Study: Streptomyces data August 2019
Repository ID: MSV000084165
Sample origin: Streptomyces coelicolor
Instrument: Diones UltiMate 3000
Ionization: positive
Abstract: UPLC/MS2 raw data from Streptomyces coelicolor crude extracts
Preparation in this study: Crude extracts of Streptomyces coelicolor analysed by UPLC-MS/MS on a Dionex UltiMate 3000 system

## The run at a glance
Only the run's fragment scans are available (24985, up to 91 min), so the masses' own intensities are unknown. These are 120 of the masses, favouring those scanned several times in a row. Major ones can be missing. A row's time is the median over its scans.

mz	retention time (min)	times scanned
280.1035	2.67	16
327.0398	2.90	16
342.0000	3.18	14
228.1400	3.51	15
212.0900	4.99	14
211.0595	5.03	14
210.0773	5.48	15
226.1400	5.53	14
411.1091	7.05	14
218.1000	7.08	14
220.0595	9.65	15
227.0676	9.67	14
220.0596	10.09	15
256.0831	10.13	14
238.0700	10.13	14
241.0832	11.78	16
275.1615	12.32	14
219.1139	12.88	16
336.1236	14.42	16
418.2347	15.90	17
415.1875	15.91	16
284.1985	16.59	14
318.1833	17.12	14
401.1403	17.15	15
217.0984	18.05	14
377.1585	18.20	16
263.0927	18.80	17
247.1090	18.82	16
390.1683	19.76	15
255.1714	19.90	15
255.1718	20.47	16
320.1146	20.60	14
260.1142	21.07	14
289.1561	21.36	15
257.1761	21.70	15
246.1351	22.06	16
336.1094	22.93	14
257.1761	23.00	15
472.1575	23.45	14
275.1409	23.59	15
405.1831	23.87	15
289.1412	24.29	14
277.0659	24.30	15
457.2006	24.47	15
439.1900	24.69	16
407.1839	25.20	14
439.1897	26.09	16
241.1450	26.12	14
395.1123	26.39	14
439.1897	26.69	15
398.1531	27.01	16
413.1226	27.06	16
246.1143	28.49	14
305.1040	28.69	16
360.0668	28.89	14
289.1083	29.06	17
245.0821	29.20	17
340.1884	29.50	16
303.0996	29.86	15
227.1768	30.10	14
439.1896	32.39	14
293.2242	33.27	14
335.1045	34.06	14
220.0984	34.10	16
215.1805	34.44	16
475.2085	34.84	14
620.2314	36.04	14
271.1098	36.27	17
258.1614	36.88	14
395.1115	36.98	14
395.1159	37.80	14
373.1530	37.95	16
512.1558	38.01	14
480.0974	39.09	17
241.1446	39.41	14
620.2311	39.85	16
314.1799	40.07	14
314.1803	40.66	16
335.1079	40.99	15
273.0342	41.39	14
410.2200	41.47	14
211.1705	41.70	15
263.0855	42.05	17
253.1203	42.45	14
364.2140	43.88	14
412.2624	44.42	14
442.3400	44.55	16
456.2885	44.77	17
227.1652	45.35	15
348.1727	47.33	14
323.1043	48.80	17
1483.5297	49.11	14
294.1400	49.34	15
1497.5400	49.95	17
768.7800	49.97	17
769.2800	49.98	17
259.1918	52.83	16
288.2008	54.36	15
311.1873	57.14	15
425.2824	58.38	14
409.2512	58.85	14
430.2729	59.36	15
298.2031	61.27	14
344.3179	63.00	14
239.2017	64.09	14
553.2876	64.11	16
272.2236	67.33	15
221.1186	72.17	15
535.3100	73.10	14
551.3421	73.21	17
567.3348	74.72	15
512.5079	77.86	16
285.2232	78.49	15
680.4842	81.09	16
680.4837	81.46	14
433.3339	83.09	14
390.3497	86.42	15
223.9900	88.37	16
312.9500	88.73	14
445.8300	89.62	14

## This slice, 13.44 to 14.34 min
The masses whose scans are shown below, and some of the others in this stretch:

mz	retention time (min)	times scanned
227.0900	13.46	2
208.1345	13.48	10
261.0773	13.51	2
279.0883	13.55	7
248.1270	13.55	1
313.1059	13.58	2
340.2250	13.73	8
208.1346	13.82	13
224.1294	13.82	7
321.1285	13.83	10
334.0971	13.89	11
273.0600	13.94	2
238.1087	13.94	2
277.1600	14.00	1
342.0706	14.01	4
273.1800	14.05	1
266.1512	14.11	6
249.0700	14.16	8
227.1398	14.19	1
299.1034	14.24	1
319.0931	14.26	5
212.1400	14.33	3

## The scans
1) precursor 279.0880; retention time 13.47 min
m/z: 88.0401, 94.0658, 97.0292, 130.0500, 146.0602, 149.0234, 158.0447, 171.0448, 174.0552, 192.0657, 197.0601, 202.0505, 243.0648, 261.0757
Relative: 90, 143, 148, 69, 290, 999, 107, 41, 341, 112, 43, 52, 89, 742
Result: Likely formula C14H14O6 ([M+H]+, ion C14H15O6+). A better scan would help confirm this.
Peak formulas, by exact mass:
- 97.0292: C5H5O2+ (loss of C9H10O4)
- 149.0234: C8H5O3+ (loss of C6H10O3)
- 171.0448: C11H7O2+ (loss of C3H8O4)
- 197.0601: C13H9O2+
- 243.0648: C14H11O4+ (loss of 2 H2O)
- 261.0757: C14H13O5+ (loss of H2O)

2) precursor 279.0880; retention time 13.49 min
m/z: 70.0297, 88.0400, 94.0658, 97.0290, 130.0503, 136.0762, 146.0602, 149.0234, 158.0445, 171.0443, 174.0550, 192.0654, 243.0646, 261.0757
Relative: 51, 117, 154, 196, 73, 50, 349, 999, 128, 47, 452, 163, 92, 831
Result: Likely formula C14H14O6 ([M+H]+, ion C14H15O6+). A better scan would help confirm this.
Peak formulas, by exact mass:
- 97.0290: C5H5O2+ (loss of C9H10O4)
- 149.0234: C8H5O3+ (loss of C6H10O3)
- 171.0443: C11H7O2+ (loss of C3H8O4)
- 243.0646: C14H11O4+ (loss of 2 H2O)
- 261.0757: C14H13O5+ (loss of H2O)

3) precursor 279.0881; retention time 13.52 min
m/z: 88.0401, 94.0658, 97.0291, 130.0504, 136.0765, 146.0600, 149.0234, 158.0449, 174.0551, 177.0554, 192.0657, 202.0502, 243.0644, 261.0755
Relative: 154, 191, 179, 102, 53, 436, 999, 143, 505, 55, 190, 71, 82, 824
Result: Likely formula C14H14O6 ([M+H]+, ion C14H15O6+). A better scan would help confirm this.
Peak formulas, by exact mass:
- 97.0291: C5H5O2+ (loss of C9H10O4)
- 149.0234: C8H5O3+ (loss of C6H10O3)
- 177.0554: C10H9O3+ (loss of C4H6O3)
- 261.0755: C14H13O5+ (loss of H2O)

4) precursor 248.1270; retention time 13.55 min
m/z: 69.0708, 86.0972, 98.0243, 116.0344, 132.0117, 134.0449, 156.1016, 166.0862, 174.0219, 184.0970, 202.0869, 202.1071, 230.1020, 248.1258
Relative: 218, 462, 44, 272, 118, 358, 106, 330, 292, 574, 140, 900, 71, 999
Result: Likely formula C12H19NO3 ([M+Na]+, ion C12H19NNaO3+). Another ion of the same compound would help confirm this.
Peak formulas, by exact mass:
- 69.0708: C5H9+ (loss of C7H10NNaO3)
- 86.0972: C5H12N+ (loss of C7H7NaO3)
- 98.0243: C4H4NO2+ (loss of C8H15NaO)
- 116.0344: C4H6NO3+ (loss of C8H13Na)
- 156.1016: C8H14NO2+ (loss of C4H5NaO)
- 166.0862: C9H12NO2+ (loss of C3H7NaO)
- 184.0970: C9H14NO3+ (loss of C3H5Na)
- 248.1258: C12H19NNaO3+ precursor

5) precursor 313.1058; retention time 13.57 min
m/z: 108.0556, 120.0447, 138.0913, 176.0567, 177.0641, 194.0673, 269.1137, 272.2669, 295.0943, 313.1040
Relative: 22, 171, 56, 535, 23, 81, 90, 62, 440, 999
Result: Putatively Pteroic acid (C14H12N6O3, [M+H]+): n1c(N)[nH]c2ncc(CNc3ccc(C(=O)O)cc3)nc2c1=O. (Pteridines and derivatives).
Peak formulas, by exact mass:
- 108.0556: C5H6N3+
- 120.0447: C7H6NO+ (loss of C7H7N5O2)
- 176.0567: C7H6N5O+ (loss of C7H7NO2)
- 194.0673: C7H8N5O2+ (loss of C7H5NO)
- 269.1137: C13H13N6O+ (loss of CO2)
- 295.0943: C14H11N6O2+ (loss of H2O)
- 313.1040: C14H13N6O3+ precursor

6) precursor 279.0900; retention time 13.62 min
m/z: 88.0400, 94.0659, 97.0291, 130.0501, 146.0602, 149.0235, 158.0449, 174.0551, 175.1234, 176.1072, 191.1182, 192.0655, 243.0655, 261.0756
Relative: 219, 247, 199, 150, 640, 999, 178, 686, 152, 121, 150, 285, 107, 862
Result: By mass alone: 97.0291 C5H5O2+, 94.0659 C6H8N+, 88.0400 C3H6NO2+. No formula scored well. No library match.

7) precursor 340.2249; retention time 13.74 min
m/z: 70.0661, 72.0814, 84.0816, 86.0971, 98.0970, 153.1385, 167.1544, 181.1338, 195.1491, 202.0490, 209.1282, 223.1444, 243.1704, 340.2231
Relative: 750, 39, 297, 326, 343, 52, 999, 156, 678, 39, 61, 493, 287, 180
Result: Likely formula C17H29N3O4 ([M+H]+, ion C17H30N3O4+).
Peak formulas, by exact mass:
- 70.0661: C4H8N+
- 84.0816: C5H10N+
- 86.0971: C5H12N+
- 98.0970: C6H12N+
- 153.1385: C9H17N2+ (loss of C8H13NO4)
- 167.1544: C10H19N2+ (loss of C7H11NO4)
- 181.1338: C10H17N2O+ (loss of C7H13NO3)
- 195.1491: C11H19N2O+ (loss of C6H11NO3)
- 209.1282: C11H17N2O2+ (loss of C6H13NO2)
- 223.1444: C12H19N2O2+ (loss of C5H11NO2)
- 243.1704: C12H23N2O3+ (loss of C5H7NO)
- 340.2231: C17H30N3O4+ precursor

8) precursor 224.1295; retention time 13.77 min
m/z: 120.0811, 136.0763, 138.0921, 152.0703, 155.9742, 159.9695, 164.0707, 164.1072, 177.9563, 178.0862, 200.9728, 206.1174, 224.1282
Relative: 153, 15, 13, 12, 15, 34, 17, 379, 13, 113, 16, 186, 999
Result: The ion is C12H18NO3+.
Peak formulas, by exact mass:
- 120.0811: C8H10N+ (loss of C4H8O3)
- 164.0707: C9H10NO2+ (loss of C3H8O)
- 164.1072: C10H14NO+ (loss of C2H4O2)
- 178.0862: C10H12NO2+ (loss of C2H6O)
- 206.1174: C12H16NO2+ (loss of H2O)
- 224.1282: C12H18NO3+ precursor

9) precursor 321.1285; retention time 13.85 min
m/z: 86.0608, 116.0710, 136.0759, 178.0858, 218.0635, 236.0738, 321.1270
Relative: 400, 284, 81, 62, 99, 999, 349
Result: Ion formula probably C16H21N2O3S+.
Peak formulas, by exact mass:
- 86.0608: C4H8NO+
- 116.0710: C5H10NO2+
- 136.0759: C8H10NO+ (loss of C8H11NO2S)
- 178.0858: C10H12NO2+ (loss of C6H9NOS)
- 218.0635: C12H12NOS+ (loss of C4H9NO2)
- 236.0738: C12H14NO2S+ (loss of C4H7NO)
- 321.1270: C16H21N2O3S+ precursor

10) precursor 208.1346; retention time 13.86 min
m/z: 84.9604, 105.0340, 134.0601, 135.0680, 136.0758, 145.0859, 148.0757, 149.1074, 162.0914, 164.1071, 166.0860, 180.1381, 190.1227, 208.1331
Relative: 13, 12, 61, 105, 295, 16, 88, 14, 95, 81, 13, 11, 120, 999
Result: The ion is C12H18NO2+.
Peak formulas, by exact mass:
- 134.0601: C8H8NO+ (loss of C4H10O)
- 135.0680: C8H9NO+•
- 136.0758: C8H10NO+ (loss of C4H8O)
- 148.0757: C9H10NO+ (loss of C3H8O)
- 162.0914: C10H12NO+ (loss of C2H6O)
- 164.1071: C10H14NO+ (loss of C2H4O)
- 166.0860: C9H12NO2+ (loss of C3H6)
- 190.1227: C12H16NO+ (loss of H2O)
- 208.1331: C12H18NO2+ precursor

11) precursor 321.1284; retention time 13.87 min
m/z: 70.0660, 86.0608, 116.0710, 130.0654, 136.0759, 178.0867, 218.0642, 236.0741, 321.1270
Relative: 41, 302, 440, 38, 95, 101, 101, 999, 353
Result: Ion formula probably C16H21N2O3S+.
Peak formulas, by exact mass:
- 70.0660: C4H8N+
- 86.0608: C4H8NO+
- 116.0710: C5H10NO2+
- 136.0759: C8H10NO+ (loss of C8H11NO2S)
- 178.0867: C10H12NO2+ (loss of C6H9NOS)
- 218.0642: C12H12NOS+ (loss of C4H9NO2)
- 236.0741: C12H14NO2S+ (loss of C4H7NO)
- 321.1270: C16H21N2O3S+ precursor

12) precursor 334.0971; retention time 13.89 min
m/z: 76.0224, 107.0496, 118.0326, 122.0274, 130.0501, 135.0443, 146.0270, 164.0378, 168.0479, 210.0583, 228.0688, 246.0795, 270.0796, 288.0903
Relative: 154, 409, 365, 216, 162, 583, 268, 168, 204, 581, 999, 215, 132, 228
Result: Likely formula C13H19NO7S ([M+H]+, ion C13H20NO7S+). Likely class: Carboxylic acids and derivatives.
Peak formulas, by exact mass:
- 76.0224: C2H6NS+
- 107.0496: C7H7O+
- 118.0326: C4H8NOS+
- 122.0274: C3H8NO2S+
- 130.0501: C5H8NO3+
- 135.0443: C8H7O2+ (loss of C5H13NO5S)
- 146.0270: C5H8NO2S+ (loss of C8H12O5)
- 164.0378: C5H10NO3S+ (loss of C8H10O4)
- 168.0479: C8H10NOS+ (loss of C5H10O6)
- 210.0583: C10H12NO2S+ (loss of C3H8O5)
- 228.0688: C10H14NO3S+ (loss of C3H6O4)
- 246.0795: C10H16NO4S+ (loss of C3H4O3)
- 270.0796: C12H16NO4S+ (loss of CH2O2 + H2O)
- 288.0903: C12H18NO5S+ (loss of CH2O2)

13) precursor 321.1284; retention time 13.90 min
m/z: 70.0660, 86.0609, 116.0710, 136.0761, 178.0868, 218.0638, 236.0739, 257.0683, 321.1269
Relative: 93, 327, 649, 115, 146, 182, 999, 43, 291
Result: Ion formula probably C16H21N2O3S+.
Peak formulas, by exact mass:
- 70.0660: C4H8N+
- 86.0609: C4H8NO+
- 116.0710: C5H10NO2+
- 136.0761: C8H10NO+ (loss of C8H11NO2S)
- 178.0868: C10H12NO2+ (loss of C6H9NOS)
- 218.0638: C12H12NOS+ (loss of C4H9NO2)
- 236.0739: C12H14NO2S+ (loss of C4H7NO)
- 321.1269: C16H21N2O3S+ precursor

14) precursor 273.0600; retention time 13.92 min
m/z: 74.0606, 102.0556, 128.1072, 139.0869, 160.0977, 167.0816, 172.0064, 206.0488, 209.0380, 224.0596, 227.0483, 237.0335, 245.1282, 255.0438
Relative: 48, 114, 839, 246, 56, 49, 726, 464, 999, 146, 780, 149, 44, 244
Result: By mass alone: 102.0556 C4H8NO2+. No formula scored well. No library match.

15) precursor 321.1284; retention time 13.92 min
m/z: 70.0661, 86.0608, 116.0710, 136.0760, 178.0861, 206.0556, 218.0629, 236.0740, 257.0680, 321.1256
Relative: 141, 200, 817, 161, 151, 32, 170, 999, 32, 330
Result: Ion formula probably C16H21N2O3S+.
Peak formulas, by exact mass:
- 70.0661: C4H8N+
- 86.0608: C4H8NO+
- 116.0710: C5H10NO2+
- 136.0760: C8H10NO+ (loss of C8H11NO2S)
- 178.0861: C10H12NO2+ (loss of C6H9NOS)
- 218.0629: C12H12NOS+ (loss of C4H9NO2)
- 236.0740: C12H14NO2S+ (loss of C4H7NO)
- 321.1256: C16H21N2O3S+ precursor

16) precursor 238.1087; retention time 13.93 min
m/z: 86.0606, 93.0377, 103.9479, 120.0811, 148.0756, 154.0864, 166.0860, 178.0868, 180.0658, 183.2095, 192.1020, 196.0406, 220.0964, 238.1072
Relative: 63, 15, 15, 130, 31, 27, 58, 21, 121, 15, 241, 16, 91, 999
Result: Tentatively N-lactoyl-phenylalanine, CC(O)C(=O)NC(Cc1ccccc1)C(=O)O or a related isomer (C12H15NO4, [M+H]+).
Chance of each structure for C12H15NO4 [M+H]+:
- 0.30 N-lactoyl-phenylalanine, CC(O)C(=O)NC(Cc1ccccc1)C(=O)O
- 0.06 3-hydroxypropionyl phenylalanine, O=C(CCO)NC(Cc1ccccc1)C(=O)O
- 0.04 N-acetyl-N-[2-(3,4-dihydroxyphenyl)ethyl]acetamide, CC(=O)N(CCc1ccc(O)c(O)c1)C(C)=O
- 0.60 something else
Peak formulas, by exact mass:
- 86.0606: C4H8NO+ (loss of C8H8O3)
- 120.0811: C8H10N+ (loss of C4H6O4)
- 148.0756: C9H10NO+ (loss of C3H6O3)
- 154.0864: C8H12NO2+ (loss of C4H4O2)
- 166.0860: C9H12NO2+ (loss of C3H4O2)
- 178.0868: C10H12NO2+ (loss of C2H4O2)
- 180.0658: C9H10NO3+ (loss of C3H6O)
- 192.1020: C11H14NO2+ (loss of CH2O2)
- 220.0964: C12H14NO3+ (loss of H2O)
- 238.1072: C12H16NO4+ precursor

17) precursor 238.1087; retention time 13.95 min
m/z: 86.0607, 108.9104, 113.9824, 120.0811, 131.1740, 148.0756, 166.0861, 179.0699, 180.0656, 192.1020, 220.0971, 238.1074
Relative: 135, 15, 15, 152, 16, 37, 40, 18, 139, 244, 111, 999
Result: Tentatively N-lactoyl-phenylalanine, CC(O)C(=O)NC(Cc1ccccc1)C(=O)O or a related isomer (C12H15NO4, [M+H]+). Likely class: Carboxylic acids and derivatives.
Chance of each structure for C12H15NO4 [M+H]+:
- 0.33 N-lactoyl-phenylalanine, CC(O)C(=O)NC(Cc1ccccc1)C(=O)O
- 0.03 4-[(2-hydroxy-2-phenylacetyl)amino]butanoic acid, O=C(O)CCCNC(=O)C(O)c1ccccc1
- 0.64 something else
Peak formulas, by exact mass:
- 86.0607: C4H8NO+ (loss of C8H8O3)
- 113.9824: C3NO4+ (loss of C9H16)
- 120.0811: C8H10N+ (loss of C4H6O4)
- 148.0756: C9H10NO+ (loss of C3H6O3)
- 166.0861: C9H12NO2+ (loss of C3H4O2)
- 179.0699: C10H11O3+ (loss of C2H5NO)
- 180.0656: C9H10NO3+ (loss of C3H6O)
- 192.1020: C11H14NO2+ (loss of CH2O2)
- 220.0971: C12H14NO3+ (loss of H2O)
- 238.1074: C12H16NO4+ precursor

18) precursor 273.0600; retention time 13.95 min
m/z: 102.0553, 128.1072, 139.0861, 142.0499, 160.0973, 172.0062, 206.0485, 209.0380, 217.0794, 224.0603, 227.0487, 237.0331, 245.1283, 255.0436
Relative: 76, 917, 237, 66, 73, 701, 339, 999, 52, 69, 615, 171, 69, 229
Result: By mass alone: 142.0499 C6H8NO3+, 102.0553 C4H8NO2+. No formula scored well. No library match.

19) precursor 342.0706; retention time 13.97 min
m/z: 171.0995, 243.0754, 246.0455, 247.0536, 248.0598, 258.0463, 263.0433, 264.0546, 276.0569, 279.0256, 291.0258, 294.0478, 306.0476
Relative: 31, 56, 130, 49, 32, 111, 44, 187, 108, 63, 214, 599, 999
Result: Mass differences fit 2 H2O to 306.0476. Formula candidates: C17H10F2N3O3+, score 0.72. If right, neutral C17H9F2N3O3, [M+H]+. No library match.

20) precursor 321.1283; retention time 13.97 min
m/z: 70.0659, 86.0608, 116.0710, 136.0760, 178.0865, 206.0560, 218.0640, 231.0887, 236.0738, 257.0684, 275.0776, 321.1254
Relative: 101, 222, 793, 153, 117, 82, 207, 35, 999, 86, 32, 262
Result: Ion formula probably C16H21N2O3S+.
Peak formulas, by exact mass:
- 70.0659: C4H8N+
- 86.0608: C4H8NO+
- 116.0710: C5H10NO2+
- 136.0760: C8H10NO+ (loss of C8H11NO2S)
- 178.0865: C10H12NO2+ (loss of C6H9NOS)
- 218.0640: C12H12NOS+ (loss of C4H9NO2)
- 236.0738: C12H14NO2S+ (loss of C4H7NO)
- 321.1254: C16H21N2O3S+ precursor

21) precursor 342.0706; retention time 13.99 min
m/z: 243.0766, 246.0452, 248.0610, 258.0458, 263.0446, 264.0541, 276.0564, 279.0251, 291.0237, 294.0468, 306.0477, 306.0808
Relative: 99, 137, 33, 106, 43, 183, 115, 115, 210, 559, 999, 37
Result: Mass differences fit 2 H2O to 306.0477. No formula scored well. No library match.

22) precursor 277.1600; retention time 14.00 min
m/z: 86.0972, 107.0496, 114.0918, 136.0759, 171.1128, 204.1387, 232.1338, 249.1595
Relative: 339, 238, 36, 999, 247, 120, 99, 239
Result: By mass alone: 107.0496 C7H7O+, 86.0972 C5H12N+. Formula candidates: C12H25N2O3S+, score 0.17. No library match.

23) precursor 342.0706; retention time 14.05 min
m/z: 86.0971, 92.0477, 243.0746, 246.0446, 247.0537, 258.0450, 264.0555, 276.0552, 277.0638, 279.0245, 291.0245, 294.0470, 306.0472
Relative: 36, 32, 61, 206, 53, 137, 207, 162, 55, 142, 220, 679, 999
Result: Mass differences fit 2 H2O to 306.0472. No formula scored well. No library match.

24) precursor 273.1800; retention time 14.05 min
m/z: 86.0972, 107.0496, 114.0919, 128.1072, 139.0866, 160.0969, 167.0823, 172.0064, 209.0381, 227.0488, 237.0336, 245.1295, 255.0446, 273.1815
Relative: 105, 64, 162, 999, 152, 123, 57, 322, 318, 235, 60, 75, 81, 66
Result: By mass alone: 114.0919 C6H12NO+, 86.0972 C5H12N+. No formula scored well. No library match.

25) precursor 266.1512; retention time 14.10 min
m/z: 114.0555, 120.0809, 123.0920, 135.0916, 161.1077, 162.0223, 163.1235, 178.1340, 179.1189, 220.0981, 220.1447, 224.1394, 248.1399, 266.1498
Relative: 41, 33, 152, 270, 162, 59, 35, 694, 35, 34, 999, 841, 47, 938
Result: Likely formula C13H19N3O3 ([M+H]+, ion C13H20N3O3+). Likely class: Carboxylic acids and derivatives.
Peak formulas, by exact mass:
- 114.0555: C5H8NO2+ (loss of C8H12N2O)
- 123.0920: C7H11N2+ (loss of C6H9NO3)
- 135.0916: C8H11N2+ (loss of C5H9NO3)
- 161.1077: C10H13N2+ (loss of C3H7NO3)
- 178.1340: C10H16N3+ (loss of C3H4O3)
- 220.1447: C12H18N3O+ (loss of CH2O2)
- 224.1394: C11H18N3O2+ (loss of C2H2O)
- 248.1399: C13H18N3O2+ (loss of H2O)
- 266.1498: C13H20N3O3+ precursor

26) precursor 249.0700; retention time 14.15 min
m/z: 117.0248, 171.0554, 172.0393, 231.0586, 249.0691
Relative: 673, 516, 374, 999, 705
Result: Likely formula C12H12N2O2S ([M+H]+, ion C12H13N2O2S+).
Peak formulas, by exact mass:
- 171.0554: C10H7N2O+ (loss of C2H6OS)
- 172.0393: C10H6NO2+ (loss of C2H7NS)
- 231.0586: C12H11N2OS+ (loss of H2O)
- 249.0691: C12H13N2O2S+ precursor

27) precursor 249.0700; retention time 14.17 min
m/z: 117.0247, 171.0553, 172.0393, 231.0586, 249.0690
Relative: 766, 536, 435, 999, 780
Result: Likely formula C12H12N2O2S ([M+H]+, ion C12H13N2O2S+).
Peak formulas, by exact mass:
- 171.0553: C10H7N2O+ (loss of C2H6OS)
- 172.0393: C10H6NO2+ (loss of C2H7NS)
- 231.0586: C12H11N2OS+ (loss of H2O)
- 249.0690: C12H13N2O2S+ precursor

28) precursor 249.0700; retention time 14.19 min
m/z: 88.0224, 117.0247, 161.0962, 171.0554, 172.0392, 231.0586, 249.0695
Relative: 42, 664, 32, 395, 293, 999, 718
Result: Likely formula C12H12N2O2S ([M+H]+, ion C12H13N2O2S+).
Peak formulas, by exact mass:
- 88.0224: C3H6NS+ (loss of C9H7NO2)
- 171.0554: C10H7N2O+ (loss of C2H6OS)
- 172.0392: C10H6NO2+ (loss of C2H7NS)
- 231.0586: C12H11N2OS+ (loss of H2O)
- 249.0695: C12H13N2O2S+ precursor

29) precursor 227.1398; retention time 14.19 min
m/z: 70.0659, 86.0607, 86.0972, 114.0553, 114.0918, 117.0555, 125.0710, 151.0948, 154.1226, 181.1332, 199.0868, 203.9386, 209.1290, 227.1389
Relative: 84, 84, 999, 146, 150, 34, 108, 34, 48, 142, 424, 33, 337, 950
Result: Likely formula C11H18N2O3 ([M+H]+, ion C11H19N2O3+). Likely class: Carboxylic acids and derivatives.
Chance of each structure for C11H18N2O3 [M+H]+:
- 0.10 CC(C)CC1NC(=O)C2C(O)CCN2C1=O
- 0.09 CC(C)CC1N=C(O)C2CCC(O)N2C1=O
- 0.04 cyclo(L-Leu-L-4-Hyp), CC(C)CC1NC(=O)C2CC(O)CN2C1=O
- 0.77 something else
Peak formulas, by exact mass:
- 70.0659: C4H8N+ (loss of C7H11NO3)
- 86.0607: C4H8NO+ (loss of C7H11NO2)
- 86.0972: C5H12N+ (loss of C6H7NO3)
- 114.0553: C5H8NO2+ (loss of C6H11NO)
- 114.0918: C6H12NO+ (loss of C5H7NO2)
- 125.0710: C6H9N2O+ (loss of C5H10O2)
- 154.1226: C9H16NO+ (loss of C2H3NO2)
- 181.1332: C10H17N2O+ (loss of CH2O2)
- 209.1290: C11H17N2O2+ (loss of H2O)
- 227.1389: C11H19N2O3+ precursor

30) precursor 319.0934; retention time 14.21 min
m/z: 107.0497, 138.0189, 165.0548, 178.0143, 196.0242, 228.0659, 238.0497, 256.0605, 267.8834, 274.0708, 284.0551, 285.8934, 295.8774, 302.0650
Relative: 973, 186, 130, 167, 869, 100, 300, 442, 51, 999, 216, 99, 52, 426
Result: Likely formula C15H14N2O6 ([M+H]+, ion C15H15N2O6+).
Peak formulas, by exact mass:
- 107.0497: C7H7O+
- 138.0189: C6H4NO3+ (loss of C9H11NO3)
- 165.0548: C9H9O3+ (loss of C6H6N2O3)
- 196.0242: C8H6NO5+ (loss of C7H9NO)
- 228.0659: C13H10NO3+ (loss of C2H5NO3)
- 238.0497: C14H8NO3+
- 256.0605: C14H10NO4+ (loss of CH5NO2)
- 274.0708: C14H12NO5+ (loss of CH3NO)
- 284.0551: C15H10NO5+ (loss of H2O + NH3)
- 302.0650: C15H12NO6+ (loss of NH3)

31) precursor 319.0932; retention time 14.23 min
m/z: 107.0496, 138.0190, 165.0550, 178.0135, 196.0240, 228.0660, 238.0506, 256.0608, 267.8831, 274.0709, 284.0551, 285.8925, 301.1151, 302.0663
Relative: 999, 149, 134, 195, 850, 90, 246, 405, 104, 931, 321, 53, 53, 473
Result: Likely formula C15H14N2O6 ([M+H]+, ion C15H15N2O6+).
Peak formulas, by exact mass:
- 107.0496: C7H7O+
- 138.0190: C6H4NO3+ (loss of C9H11NO3)
- 165.0550: C9H9O3+ (loss of C6H6N2O3)
- 196.0240: C8H6NO5+ (loss of C7H9NO)
- 228.0660: C13H10NO3+ (loss of C2H5NO3)
- 238.0506: C14H8NO3+
- 256.0608: C14H10NO4+ (loss of CH5NO2)
- 274.0709: C14H12NO5+ (loss of CH3NO)
- 284.0551: C15H10NO5+ (loss of H2O + NH3)
- 302.0663: C15H12NO6+ (loss of NH3)

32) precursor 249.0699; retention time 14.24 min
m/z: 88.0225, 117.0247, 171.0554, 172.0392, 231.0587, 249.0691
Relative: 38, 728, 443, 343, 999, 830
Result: Likely formula C12H12N2O2S ([M+H]+, ion C12H13N2O2S+).
Peak formulas, by exact mass:
- 171.0554: C10H7N2O+ (loss of C2H6OS)
- 172.0392: C10H6NO2+ (loss of C2H7NS)
- 231.0587: C12H11N2OS+ (loss of H2O)
- 249.0691: C12H13N2O2S+ precursor

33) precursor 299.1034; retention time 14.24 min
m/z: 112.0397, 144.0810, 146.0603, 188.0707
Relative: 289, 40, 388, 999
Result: Likely formula C16H14N2O4 ([M+H]+, ion C16H15N2O4+).
Chance of each structure for C16H14N2O4 [M+H]+:
- 0.11 2-(2-furylcarbonylamino)-3-indol-3-ylpropanoic acid, O=C(NC(Cc1c[nH]c2ccccc12)C(=O)O)c1ccco1
- 0.89 something else
Peak formulas, by exact mass:
- 112.0397: C5H6NO2+ (loss of C11H9NO2)
- 146.0603: C9H8NO+ (loss of C7H7NO3)
- 188.0707: C11H10NO2+ (loss of C5H5NO2)

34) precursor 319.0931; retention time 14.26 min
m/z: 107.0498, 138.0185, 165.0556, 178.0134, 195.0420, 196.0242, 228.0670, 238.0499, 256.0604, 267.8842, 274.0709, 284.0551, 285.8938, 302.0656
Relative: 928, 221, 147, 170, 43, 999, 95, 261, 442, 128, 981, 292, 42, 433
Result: Likely formula C15H14N2O6 ([M+H]+, ion C15H15N2O6+).
Peak formulas, by exact mass:
- 107.0498: C7H7O+
- 138.0185: C6H4NO3+ (loss of C9H11NO3)
- 165.0556: C9H9O3+ (loss of C6H6N2O3)
- 196.0242: C8H6NO5+ (loss of C7H9NO)
- 228.0670: C13H10NO3+ (loss of C2H5NO3)
- 238.0499: C14H8NO3+
- 256.0604: C14H10NO4+ (loss of CH5NO2)
- 274.0709: C14H12NO5+ (loss of CH3NO)
- 284.0551: C15H10NO5+ (loss of H2O + NH3)
- 302.0656: C15H12NO6+ (loss of NH3)

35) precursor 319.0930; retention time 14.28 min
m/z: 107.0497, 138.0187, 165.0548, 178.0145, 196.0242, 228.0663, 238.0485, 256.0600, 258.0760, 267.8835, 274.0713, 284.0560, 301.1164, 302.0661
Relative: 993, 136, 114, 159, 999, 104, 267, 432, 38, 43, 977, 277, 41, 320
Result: Likely formula C15H14N2O6 ([M+H]+, ion C15H15N2O6+).
Peak formulas, by exact mass:
- 107.0497: C7H7O+
- 138.0187: C6H4NO3+ (loss of C9H11NO3)
- 165.0548: C9H9O3+ (loss of C6H6N2O3)
- 196.0242: C8H6NO5+ (loss of C7H9NO)
- 228.0663: C13H10NO3+ (loss of C2H5NO3)
- 238.0485: C11H10O6+•
- 256.0600: C14H10NO4+ (loss of CH5NO2)
- 274.0713: C14H12NO5+ (loss of CH3NO)
- 284.0560: C15H10NO5+ (loss of H2O + NH3)
- 302.0661: C15H12NO6+ (loss of NH3)

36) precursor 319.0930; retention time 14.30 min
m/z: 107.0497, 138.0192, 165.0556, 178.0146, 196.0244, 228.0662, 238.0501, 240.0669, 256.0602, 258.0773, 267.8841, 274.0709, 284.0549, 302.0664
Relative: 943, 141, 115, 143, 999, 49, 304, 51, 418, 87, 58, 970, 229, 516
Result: Likely formula C15H14N2O6 ([M+H]+, ion C15H15N2O6+).
Peak formulas, by exact mass:
- 107.0497: C7H7O+
- 138.0192: C6H4NO3+ (loss of C9H11NO3)
- 165.0556: C9H9O3+ (loss of C6H6N2O3)
- 196.0244: C8H6NO5+ (loss of C7H9NO)
- 228.0662: C13H10NO3+ (loss of C2H5NO3)
- 238.0501: C14H8NO3+
- 240.0669: C14H10NO3+ (loss of CH5NO3)
- 256.0602: C14H10NO4+ (loss of CH5NO2)
- 258.0773: C14H12NO4+ (loss of CH3NO2)
- 274.0709: C14H12NO5+ (loss of CH3NO)
- 284.0549: C15H10NO5+ (loss of H2O + NH3)
- 302.0664: C15H12NO6+ (loss of NH3)

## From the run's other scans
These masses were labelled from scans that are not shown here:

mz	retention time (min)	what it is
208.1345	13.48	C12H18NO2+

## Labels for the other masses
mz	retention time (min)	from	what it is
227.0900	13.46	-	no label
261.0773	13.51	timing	probably [M+H-H2O]+ of the molecule that gives 279.0883 (C14H14O6)
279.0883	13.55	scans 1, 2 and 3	probably C14H14O6 [M+H]+
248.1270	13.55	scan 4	probably C12H19NO3 [M+Na]+
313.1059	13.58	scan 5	putatively Pteroic acid, C14H12N6O3 [M+H]+
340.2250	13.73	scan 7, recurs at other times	probably C17H29N3O4 [M+H]+ (perhaps background, or a peak's tail)
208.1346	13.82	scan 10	C12H18NO2+
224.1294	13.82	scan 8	C12H18NO3+
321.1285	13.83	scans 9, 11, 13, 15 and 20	tentatively C16H21N2O3S+
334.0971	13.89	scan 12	probably C13H19NO7S [M+H]+
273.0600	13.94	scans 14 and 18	no label
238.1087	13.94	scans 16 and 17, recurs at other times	tentatively N-lactoyl-phenylalanine or an isomer, C12H15NO4 [M+H]+ (perhaps background, or a peak's tail)
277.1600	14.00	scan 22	no label
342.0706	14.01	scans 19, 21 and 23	no label
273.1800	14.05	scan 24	no label
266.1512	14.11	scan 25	probably C13H19N3O3 [M+H]+
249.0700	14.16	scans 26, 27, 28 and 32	probably C12H12N2O2S [M+H]+
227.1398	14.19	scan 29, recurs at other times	probably C11H18N2O3 [M+H]+ (perhaps background, or a peak's tail)
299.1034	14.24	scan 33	probably C16H14N2O4 [M+H]+
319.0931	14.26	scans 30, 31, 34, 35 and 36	probably C15H14N2O6 [M+H]+
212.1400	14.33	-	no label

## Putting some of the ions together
- At 13.55 min, 2 masses probably come from one molecule, C14H14O6: 279.0883 [M+H]+ and 261.0773 [M+H-H2O]+.